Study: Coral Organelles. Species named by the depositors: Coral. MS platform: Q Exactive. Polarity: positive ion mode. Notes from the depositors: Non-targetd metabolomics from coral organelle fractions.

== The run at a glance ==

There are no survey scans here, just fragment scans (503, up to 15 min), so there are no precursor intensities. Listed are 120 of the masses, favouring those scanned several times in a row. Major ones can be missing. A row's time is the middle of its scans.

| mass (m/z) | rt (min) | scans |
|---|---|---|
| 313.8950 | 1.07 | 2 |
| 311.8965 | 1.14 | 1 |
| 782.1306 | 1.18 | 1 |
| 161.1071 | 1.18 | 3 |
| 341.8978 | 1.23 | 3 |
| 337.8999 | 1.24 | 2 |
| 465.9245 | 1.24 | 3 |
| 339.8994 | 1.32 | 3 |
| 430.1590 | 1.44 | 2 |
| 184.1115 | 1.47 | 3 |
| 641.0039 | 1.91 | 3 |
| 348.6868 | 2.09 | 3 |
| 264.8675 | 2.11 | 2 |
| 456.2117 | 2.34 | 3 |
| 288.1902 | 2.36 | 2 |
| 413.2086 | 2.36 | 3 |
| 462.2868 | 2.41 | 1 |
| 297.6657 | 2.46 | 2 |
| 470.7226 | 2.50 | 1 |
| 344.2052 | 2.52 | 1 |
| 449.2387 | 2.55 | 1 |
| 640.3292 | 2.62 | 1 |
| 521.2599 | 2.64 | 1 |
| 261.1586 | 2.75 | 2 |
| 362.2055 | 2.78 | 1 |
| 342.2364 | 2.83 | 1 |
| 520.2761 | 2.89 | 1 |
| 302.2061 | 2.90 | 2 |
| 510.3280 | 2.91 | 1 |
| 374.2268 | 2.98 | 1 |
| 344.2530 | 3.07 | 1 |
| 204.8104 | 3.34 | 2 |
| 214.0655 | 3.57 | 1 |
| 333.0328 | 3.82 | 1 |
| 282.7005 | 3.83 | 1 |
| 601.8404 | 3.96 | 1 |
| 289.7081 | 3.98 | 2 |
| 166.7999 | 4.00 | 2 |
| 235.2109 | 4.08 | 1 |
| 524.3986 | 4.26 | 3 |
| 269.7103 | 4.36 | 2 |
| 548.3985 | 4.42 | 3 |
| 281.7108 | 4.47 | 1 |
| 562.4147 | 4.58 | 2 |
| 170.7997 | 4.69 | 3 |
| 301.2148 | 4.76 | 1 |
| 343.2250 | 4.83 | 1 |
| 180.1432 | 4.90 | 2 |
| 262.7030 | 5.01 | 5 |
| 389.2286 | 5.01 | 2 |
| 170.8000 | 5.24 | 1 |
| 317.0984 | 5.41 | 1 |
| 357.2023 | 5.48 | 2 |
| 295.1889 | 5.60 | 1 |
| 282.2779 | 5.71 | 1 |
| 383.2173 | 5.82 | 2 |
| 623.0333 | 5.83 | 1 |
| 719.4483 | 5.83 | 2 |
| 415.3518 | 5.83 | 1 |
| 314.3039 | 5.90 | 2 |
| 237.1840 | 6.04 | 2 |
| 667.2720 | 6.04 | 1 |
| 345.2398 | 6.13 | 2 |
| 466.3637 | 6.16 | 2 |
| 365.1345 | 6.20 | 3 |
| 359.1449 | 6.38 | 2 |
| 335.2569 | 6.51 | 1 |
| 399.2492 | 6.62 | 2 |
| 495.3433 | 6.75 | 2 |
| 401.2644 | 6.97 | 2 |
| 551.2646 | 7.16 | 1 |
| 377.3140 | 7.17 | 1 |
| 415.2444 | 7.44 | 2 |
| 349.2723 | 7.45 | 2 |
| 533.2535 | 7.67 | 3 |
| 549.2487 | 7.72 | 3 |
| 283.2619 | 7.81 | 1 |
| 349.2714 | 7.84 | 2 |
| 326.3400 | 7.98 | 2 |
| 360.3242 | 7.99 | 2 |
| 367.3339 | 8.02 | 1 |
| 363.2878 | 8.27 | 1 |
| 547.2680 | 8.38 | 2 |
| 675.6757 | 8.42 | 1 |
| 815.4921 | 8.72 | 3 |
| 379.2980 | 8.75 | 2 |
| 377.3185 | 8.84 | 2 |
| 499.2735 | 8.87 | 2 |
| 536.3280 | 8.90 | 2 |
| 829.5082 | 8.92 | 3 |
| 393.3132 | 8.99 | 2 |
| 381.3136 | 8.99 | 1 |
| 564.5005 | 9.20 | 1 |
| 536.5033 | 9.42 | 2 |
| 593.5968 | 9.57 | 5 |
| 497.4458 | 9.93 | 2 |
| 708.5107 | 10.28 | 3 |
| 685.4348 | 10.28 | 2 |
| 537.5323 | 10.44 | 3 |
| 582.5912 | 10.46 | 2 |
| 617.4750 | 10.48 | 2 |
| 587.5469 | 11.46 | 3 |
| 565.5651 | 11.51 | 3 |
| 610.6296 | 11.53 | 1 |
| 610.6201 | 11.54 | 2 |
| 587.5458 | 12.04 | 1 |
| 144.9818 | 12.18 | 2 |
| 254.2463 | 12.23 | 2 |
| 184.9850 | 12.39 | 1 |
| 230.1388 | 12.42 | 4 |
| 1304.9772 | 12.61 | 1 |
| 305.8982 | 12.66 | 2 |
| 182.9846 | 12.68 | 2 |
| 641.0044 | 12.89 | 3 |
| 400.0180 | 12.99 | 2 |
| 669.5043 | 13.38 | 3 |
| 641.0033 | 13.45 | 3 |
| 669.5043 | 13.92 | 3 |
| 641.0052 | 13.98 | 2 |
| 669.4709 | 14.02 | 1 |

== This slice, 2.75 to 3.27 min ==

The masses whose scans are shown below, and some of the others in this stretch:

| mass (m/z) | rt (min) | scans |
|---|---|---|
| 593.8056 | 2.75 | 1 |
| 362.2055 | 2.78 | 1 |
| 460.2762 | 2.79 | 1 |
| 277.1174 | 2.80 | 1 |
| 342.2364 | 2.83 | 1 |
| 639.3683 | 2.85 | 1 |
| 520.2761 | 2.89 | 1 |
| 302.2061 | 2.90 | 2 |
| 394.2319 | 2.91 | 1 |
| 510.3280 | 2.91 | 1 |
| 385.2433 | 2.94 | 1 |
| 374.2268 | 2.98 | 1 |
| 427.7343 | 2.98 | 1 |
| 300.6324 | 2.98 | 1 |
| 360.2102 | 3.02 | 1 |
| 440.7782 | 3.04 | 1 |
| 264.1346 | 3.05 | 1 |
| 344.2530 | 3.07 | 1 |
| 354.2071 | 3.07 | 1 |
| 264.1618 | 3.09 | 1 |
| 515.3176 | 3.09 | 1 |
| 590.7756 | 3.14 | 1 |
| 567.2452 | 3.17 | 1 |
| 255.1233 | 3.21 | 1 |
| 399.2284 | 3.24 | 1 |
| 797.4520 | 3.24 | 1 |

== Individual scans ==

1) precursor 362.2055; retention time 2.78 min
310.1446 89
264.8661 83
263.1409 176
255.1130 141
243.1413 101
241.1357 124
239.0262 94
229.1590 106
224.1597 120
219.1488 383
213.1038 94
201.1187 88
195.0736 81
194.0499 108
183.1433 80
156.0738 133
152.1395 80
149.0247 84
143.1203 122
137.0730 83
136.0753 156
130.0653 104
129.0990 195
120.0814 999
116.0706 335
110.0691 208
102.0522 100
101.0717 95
Low-mass fragments fit 130.0653 C9H8N+, 120.0814 C8H10N+, 116.0706 C5H10NO2+.

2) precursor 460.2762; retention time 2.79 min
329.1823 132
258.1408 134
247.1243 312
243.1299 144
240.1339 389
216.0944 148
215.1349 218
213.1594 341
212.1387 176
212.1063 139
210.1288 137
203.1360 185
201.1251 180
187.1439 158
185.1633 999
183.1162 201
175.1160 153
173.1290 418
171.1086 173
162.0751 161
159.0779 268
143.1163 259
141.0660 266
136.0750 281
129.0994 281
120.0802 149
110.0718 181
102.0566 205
Low-mass fragments fit 173.1290 C8H17N2O2+, 141.0660 C6H9N2O2+.

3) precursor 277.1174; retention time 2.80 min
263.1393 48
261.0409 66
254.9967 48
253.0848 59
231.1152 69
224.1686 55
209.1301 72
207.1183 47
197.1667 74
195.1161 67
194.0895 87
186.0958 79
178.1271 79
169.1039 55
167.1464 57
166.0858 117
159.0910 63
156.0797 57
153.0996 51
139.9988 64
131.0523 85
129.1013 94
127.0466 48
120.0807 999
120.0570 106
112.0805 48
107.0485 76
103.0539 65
Formula candidates: C14H17N2O4+, score 0.33. Low-mass fragments fit 120.0807 C8H10N+, 103.0539 C8H7+.

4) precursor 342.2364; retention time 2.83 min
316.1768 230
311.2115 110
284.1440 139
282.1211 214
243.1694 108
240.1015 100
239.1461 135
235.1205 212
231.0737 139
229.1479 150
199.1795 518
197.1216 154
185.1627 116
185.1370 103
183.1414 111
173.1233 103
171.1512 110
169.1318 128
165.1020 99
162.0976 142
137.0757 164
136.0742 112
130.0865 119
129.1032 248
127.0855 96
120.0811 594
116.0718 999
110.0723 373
Low-mass fragments fit 130.0865 C6H12NO2+, 120.0811 C8H10N+.

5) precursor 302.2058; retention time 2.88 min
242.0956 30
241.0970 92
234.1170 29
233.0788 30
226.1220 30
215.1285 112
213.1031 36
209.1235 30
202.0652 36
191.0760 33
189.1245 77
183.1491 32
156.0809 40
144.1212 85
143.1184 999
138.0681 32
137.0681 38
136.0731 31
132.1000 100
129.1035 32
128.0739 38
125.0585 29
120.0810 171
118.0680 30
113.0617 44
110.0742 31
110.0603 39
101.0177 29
No annotation.

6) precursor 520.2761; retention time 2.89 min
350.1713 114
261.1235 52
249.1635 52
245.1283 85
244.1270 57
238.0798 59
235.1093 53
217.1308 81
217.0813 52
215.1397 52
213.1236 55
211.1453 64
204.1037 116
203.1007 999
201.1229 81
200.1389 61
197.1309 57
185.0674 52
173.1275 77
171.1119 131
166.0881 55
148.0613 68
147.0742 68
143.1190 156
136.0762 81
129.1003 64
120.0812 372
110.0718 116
Ion C25H38N5O7+, likely [M+H]+ of C25H37N5O7; structure open. Likely class: Polypeptides. This scan alone may not settle the call.
Assigned peaks: m/z 350.1713 C17H24N3O5+; m/z 261.1235 C14H17N2O3+; m/z 249.1635 C19H21+; m/z 245.1283 C14H17N2O2+; m/z 217.0813 C8H13N2O5+; m/z 215.1397 C10H19N2O3+; m/z 213.1236 C10H17N2O3+; m/z 201.1229 C9H17N2O3+; m/z 200.1389 C9H18N3O2+; m/z 185.0674 C6H9N4O3+; m/z 143.1190 C7H15N2O+; m/z 136.0762 C8H10NO+; m/z 120.0812 C8H10N+; m/z 110.0718 C5H8N3+

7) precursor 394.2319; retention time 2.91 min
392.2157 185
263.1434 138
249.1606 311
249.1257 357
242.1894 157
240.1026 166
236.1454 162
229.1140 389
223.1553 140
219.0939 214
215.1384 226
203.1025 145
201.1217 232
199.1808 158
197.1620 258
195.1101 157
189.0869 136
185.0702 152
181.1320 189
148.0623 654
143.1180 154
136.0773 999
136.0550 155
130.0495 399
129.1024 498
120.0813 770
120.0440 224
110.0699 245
Low-mass fragments fit 143.1180 C7H15N2O+, 130.0495 C5H8NO3+, 129.1024 C6H13N2O+, 120.0813 C8H10N+.

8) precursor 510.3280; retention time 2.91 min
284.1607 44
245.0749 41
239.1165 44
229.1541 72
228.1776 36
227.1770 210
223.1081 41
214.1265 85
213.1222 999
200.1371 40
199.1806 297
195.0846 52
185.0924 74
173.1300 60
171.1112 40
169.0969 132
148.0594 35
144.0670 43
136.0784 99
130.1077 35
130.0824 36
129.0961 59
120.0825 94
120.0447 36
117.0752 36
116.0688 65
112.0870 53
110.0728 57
Ion C25H44N5O6+, likely [M+H]+ of C25H43N5O6; structure open. Likely class: Polypeptides. This scan alone may not settle the call.
Assigned peaks: m/z 284.1607 C13H22N3O4+; m/z 229.1541 C11H21N2O3+; m/z 223.1081 C11H15N2O3+; m/z 213.1222 C8H15N5O2+•; m/z 199.1806 C11H23N2O+; m/z 185.0924 C8H13N2O3+; m/z 169.0969 C8H13N2O2+; m/z 112.0870 C5H10N3+

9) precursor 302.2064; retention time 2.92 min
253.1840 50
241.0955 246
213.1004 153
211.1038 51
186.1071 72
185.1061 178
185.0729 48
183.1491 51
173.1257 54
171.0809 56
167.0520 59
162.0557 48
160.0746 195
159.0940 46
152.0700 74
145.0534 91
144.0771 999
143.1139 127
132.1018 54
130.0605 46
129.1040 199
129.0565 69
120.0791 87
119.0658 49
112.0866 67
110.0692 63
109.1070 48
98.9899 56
Low-mass fragments fit 144.0771 C5H10N3O2+, 132.1018 C6H14NO2+, 112.0866 C5H10N3+.

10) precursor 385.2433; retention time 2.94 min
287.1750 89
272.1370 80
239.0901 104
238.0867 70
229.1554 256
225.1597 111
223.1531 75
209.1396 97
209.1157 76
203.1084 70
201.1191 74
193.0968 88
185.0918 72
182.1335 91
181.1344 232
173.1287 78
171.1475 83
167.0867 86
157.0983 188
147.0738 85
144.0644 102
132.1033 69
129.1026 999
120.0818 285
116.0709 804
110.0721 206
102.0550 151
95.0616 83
Low-mass fragments fit 173.1287 C8H17N2O2+, 129.1026 C6H13N2O+, 116.0709 C5H10NO2+, 102.0550 C4H8NO2+.

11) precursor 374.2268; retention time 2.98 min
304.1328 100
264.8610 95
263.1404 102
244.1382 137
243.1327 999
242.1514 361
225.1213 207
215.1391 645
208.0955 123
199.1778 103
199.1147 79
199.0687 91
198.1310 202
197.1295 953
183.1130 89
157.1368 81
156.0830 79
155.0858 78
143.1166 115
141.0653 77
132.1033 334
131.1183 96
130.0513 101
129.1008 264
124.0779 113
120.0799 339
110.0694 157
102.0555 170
Low-mass fragments fit 155.0858 C12H11+, 131.1183 C6H15N2O+, 102.0555 C4H8NO2+.

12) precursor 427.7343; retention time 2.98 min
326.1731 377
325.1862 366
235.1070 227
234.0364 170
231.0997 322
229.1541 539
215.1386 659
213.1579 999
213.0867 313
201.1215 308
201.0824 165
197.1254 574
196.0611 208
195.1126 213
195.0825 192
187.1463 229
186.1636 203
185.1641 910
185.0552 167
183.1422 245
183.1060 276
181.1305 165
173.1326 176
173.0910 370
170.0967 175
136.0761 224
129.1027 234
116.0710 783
Low-mass fragments fit 173.1326 C13H17+, 170.0967 C12H12N+, 136.0761 C8H10NO+, 129.1027 C6H13N2O+, 116.0710 C5H10NO2+.

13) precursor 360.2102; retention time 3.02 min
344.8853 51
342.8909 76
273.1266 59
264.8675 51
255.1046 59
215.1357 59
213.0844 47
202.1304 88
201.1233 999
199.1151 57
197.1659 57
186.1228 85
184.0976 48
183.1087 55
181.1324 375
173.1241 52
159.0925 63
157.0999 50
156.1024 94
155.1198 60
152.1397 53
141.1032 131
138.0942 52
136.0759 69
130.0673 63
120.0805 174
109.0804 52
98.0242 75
Low-mass fragments fit 159.0925 C10H11N2+, 156.1024 C8H14NO2+, 136.0759 C8H10NO+, 120.0805 C8H10N+, 98.0242 C4H4NO2+.

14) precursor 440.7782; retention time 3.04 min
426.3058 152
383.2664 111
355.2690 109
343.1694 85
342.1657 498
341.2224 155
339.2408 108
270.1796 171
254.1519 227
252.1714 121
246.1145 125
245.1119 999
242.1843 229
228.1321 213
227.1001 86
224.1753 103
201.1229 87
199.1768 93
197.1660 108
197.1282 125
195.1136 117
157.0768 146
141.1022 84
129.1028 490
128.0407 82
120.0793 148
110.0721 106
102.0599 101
Low-mass fragments fit 157.0768 C10H9N2+, 141.1022 C7H13N2O+, 129.1028 C6H13N2O+.

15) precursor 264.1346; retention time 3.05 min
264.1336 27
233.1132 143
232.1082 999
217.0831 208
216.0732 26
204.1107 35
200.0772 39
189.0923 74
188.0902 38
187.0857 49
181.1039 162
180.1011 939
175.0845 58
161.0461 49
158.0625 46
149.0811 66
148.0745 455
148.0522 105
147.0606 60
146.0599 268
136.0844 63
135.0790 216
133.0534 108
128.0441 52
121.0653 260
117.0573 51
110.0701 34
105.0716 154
Mass differences fit CH4O to 232.1082. Low-mass fragments fit 121.0653 C8H9O+.

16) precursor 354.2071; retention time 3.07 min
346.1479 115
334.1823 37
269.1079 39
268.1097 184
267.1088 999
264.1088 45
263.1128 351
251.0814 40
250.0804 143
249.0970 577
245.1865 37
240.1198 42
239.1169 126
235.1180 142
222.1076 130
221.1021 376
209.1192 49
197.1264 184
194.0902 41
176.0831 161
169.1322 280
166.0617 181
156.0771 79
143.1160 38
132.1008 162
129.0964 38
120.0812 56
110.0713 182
Low-mass fragments fit 120.0812 C8H10N+, 110.0713 C5H8N3+.

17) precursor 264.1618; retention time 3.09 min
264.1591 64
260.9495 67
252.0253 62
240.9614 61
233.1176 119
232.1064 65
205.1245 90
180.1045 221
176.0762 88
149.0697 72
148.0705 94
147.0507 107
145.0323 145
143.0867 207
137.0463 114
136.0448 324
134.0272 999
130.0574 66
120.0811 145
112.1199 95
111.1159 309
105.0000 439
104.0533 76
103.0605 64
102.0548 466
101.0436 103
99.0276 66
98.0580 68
Low-mass fragments fit 102.0548 C4H8NO2+.

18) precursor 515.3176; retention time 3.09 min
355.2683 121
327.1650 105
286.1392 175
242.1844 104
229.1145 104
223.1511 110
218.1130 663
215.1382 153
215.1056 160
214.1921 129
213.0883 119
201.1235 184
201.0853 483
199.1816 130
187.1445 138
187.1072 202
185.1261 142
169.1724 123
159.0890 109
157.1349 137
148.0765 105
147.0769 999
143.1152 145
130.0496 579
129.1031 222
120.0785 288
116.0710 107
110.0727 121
Low-mass fragments fit 147.0769 C5H11N2O3+, 130.0496 C5H8NO3+, 116.0710 C5H10NO2+.

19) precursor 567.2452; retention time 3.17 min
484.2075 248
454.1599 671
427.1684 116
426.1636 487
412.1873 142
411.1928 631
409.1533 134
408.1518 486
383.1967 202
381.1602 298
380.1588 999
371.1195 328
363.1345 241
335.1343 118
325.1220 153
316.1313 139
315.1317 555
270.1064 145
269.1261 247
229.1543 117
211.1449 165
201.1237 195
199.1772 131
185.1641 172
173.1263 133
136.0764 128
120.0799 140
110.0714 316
Ion C29H35N4O8+, likely [M+H]+ of C29H34N4O8; structure open.
Assigned peaks: m/z 484.2075 C25H30N3O7+ (loss of C4H5NO); m/z 454.1599 C23H24N3O7+; m/z 412.1873 C22H26N3O5+; m/z 411.1928 C23H27N2O5+; m/z 408.1518 C19H24N2O8+•; m/z 383.1967 C22H27N2O4+; m/z 380.1588 C18H24N2O7+•; m/z 371.1195 C14H19N4O8+; m/z 363.1345 C21H19N2O4+; m/z 335.1343 C15H19N4O5+; m/z 325.1220 C23H17O2+; m/z 315.1317 C14H21NO7+•; m/z 269.1261 C13H19NO5+•; m/z 229.1543 C11H21N2O3+; m/z 211.1449 C11H19N2O2+; m/z 201.1237 C9H17N2O3+; m/z 185.1641 C10H21N2O+; m/z 136.0764 C8H10NO+; m/z 120.0799 C8H10N+; m/z 110.0714 C5H8N3+

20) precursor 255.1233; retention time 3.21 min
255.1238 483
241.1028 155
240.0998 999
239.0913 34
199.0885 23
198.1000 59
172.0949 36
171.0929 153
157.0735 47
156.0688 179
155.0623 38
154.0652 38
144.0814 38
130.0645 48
Formula candidates: C13H19O5+, score 0.16.

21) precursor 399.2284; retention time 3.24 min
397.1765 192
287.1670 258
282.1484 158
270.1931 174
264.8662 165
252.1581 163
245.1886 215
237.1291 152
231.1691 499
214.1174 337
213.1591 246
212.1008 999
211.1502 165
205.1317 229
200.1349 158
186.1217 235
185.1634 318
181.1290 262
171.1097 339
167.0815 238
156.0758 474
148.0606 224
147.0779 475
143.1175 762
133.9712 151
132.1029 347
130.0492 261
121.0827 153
Best ion formula, uncertain: C23H31N2O4+.

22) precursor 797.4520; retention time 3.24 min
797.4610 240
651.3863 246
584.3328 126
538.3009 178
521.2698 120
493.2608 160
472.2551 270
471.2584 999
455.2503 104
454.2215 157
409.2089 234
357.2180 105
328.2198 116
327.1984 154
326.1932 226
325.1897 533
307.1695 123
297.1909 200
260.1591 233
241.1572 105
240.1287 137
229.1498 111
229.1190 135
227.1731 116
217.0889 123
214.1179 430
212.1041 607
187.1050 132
Best ion formula, uncertain: C35H61N10O11+. This scan alone may not settle the call.
Assigned peaks: m/z 797.4610 C35H61N10O11+ precursor; m/z 357.2180 C21H29N2O3+; m/z 327.1984 C10H27N6O6+; m/z 307.1695 C21H23O2+; m/z 241.1572 C15H19N3+•; m/z 227.1731 C8H19N8+; m/z 214.1179 C9H16N3O3+

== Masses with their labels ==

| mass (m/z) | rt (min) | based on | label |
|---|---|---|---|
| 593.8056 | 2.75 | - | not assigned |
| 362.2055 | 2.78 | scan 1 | not assigned |
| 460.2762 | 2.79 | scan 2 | not assigned |
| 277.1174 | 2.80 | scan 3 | not assigned |
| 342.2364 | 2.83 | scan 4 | not assigned |
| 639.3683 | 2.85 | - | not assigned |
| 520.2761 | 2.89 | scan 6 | probably C25H37N5O7 [M+H]+ |
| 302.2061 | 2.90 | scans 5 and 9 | not assigned |
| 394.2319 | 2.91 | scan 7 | not assigned |
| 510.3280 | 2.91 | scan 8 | probably C25H43N5O6 [M+H]+ |
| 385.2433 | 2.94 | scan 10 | not assigned |
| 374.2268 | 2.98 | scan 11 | not assigned |
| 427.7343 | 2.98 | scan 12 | not assigned |
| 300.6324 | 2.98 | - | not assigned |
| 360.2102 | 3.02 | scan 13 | not assigned |
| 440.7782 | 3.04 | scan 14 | not assigned |
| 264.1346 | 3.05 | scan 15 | not assigned |
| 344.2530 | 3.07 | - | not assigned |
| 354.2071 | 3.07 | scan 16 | not assigned |
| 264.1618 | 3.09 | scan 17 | not assigned |
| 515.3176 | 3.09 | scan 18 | not assigned |
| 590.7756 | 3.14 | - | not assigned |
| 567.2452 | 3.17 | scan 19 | probably C29H34N4O8 [M+H]+ |
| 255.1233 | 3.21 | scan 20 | not assigned |
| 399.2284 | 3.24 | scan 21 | tentatively C23H31N2O4+ |
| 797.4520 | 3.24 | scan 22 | tentatively C35H61N10O11+ |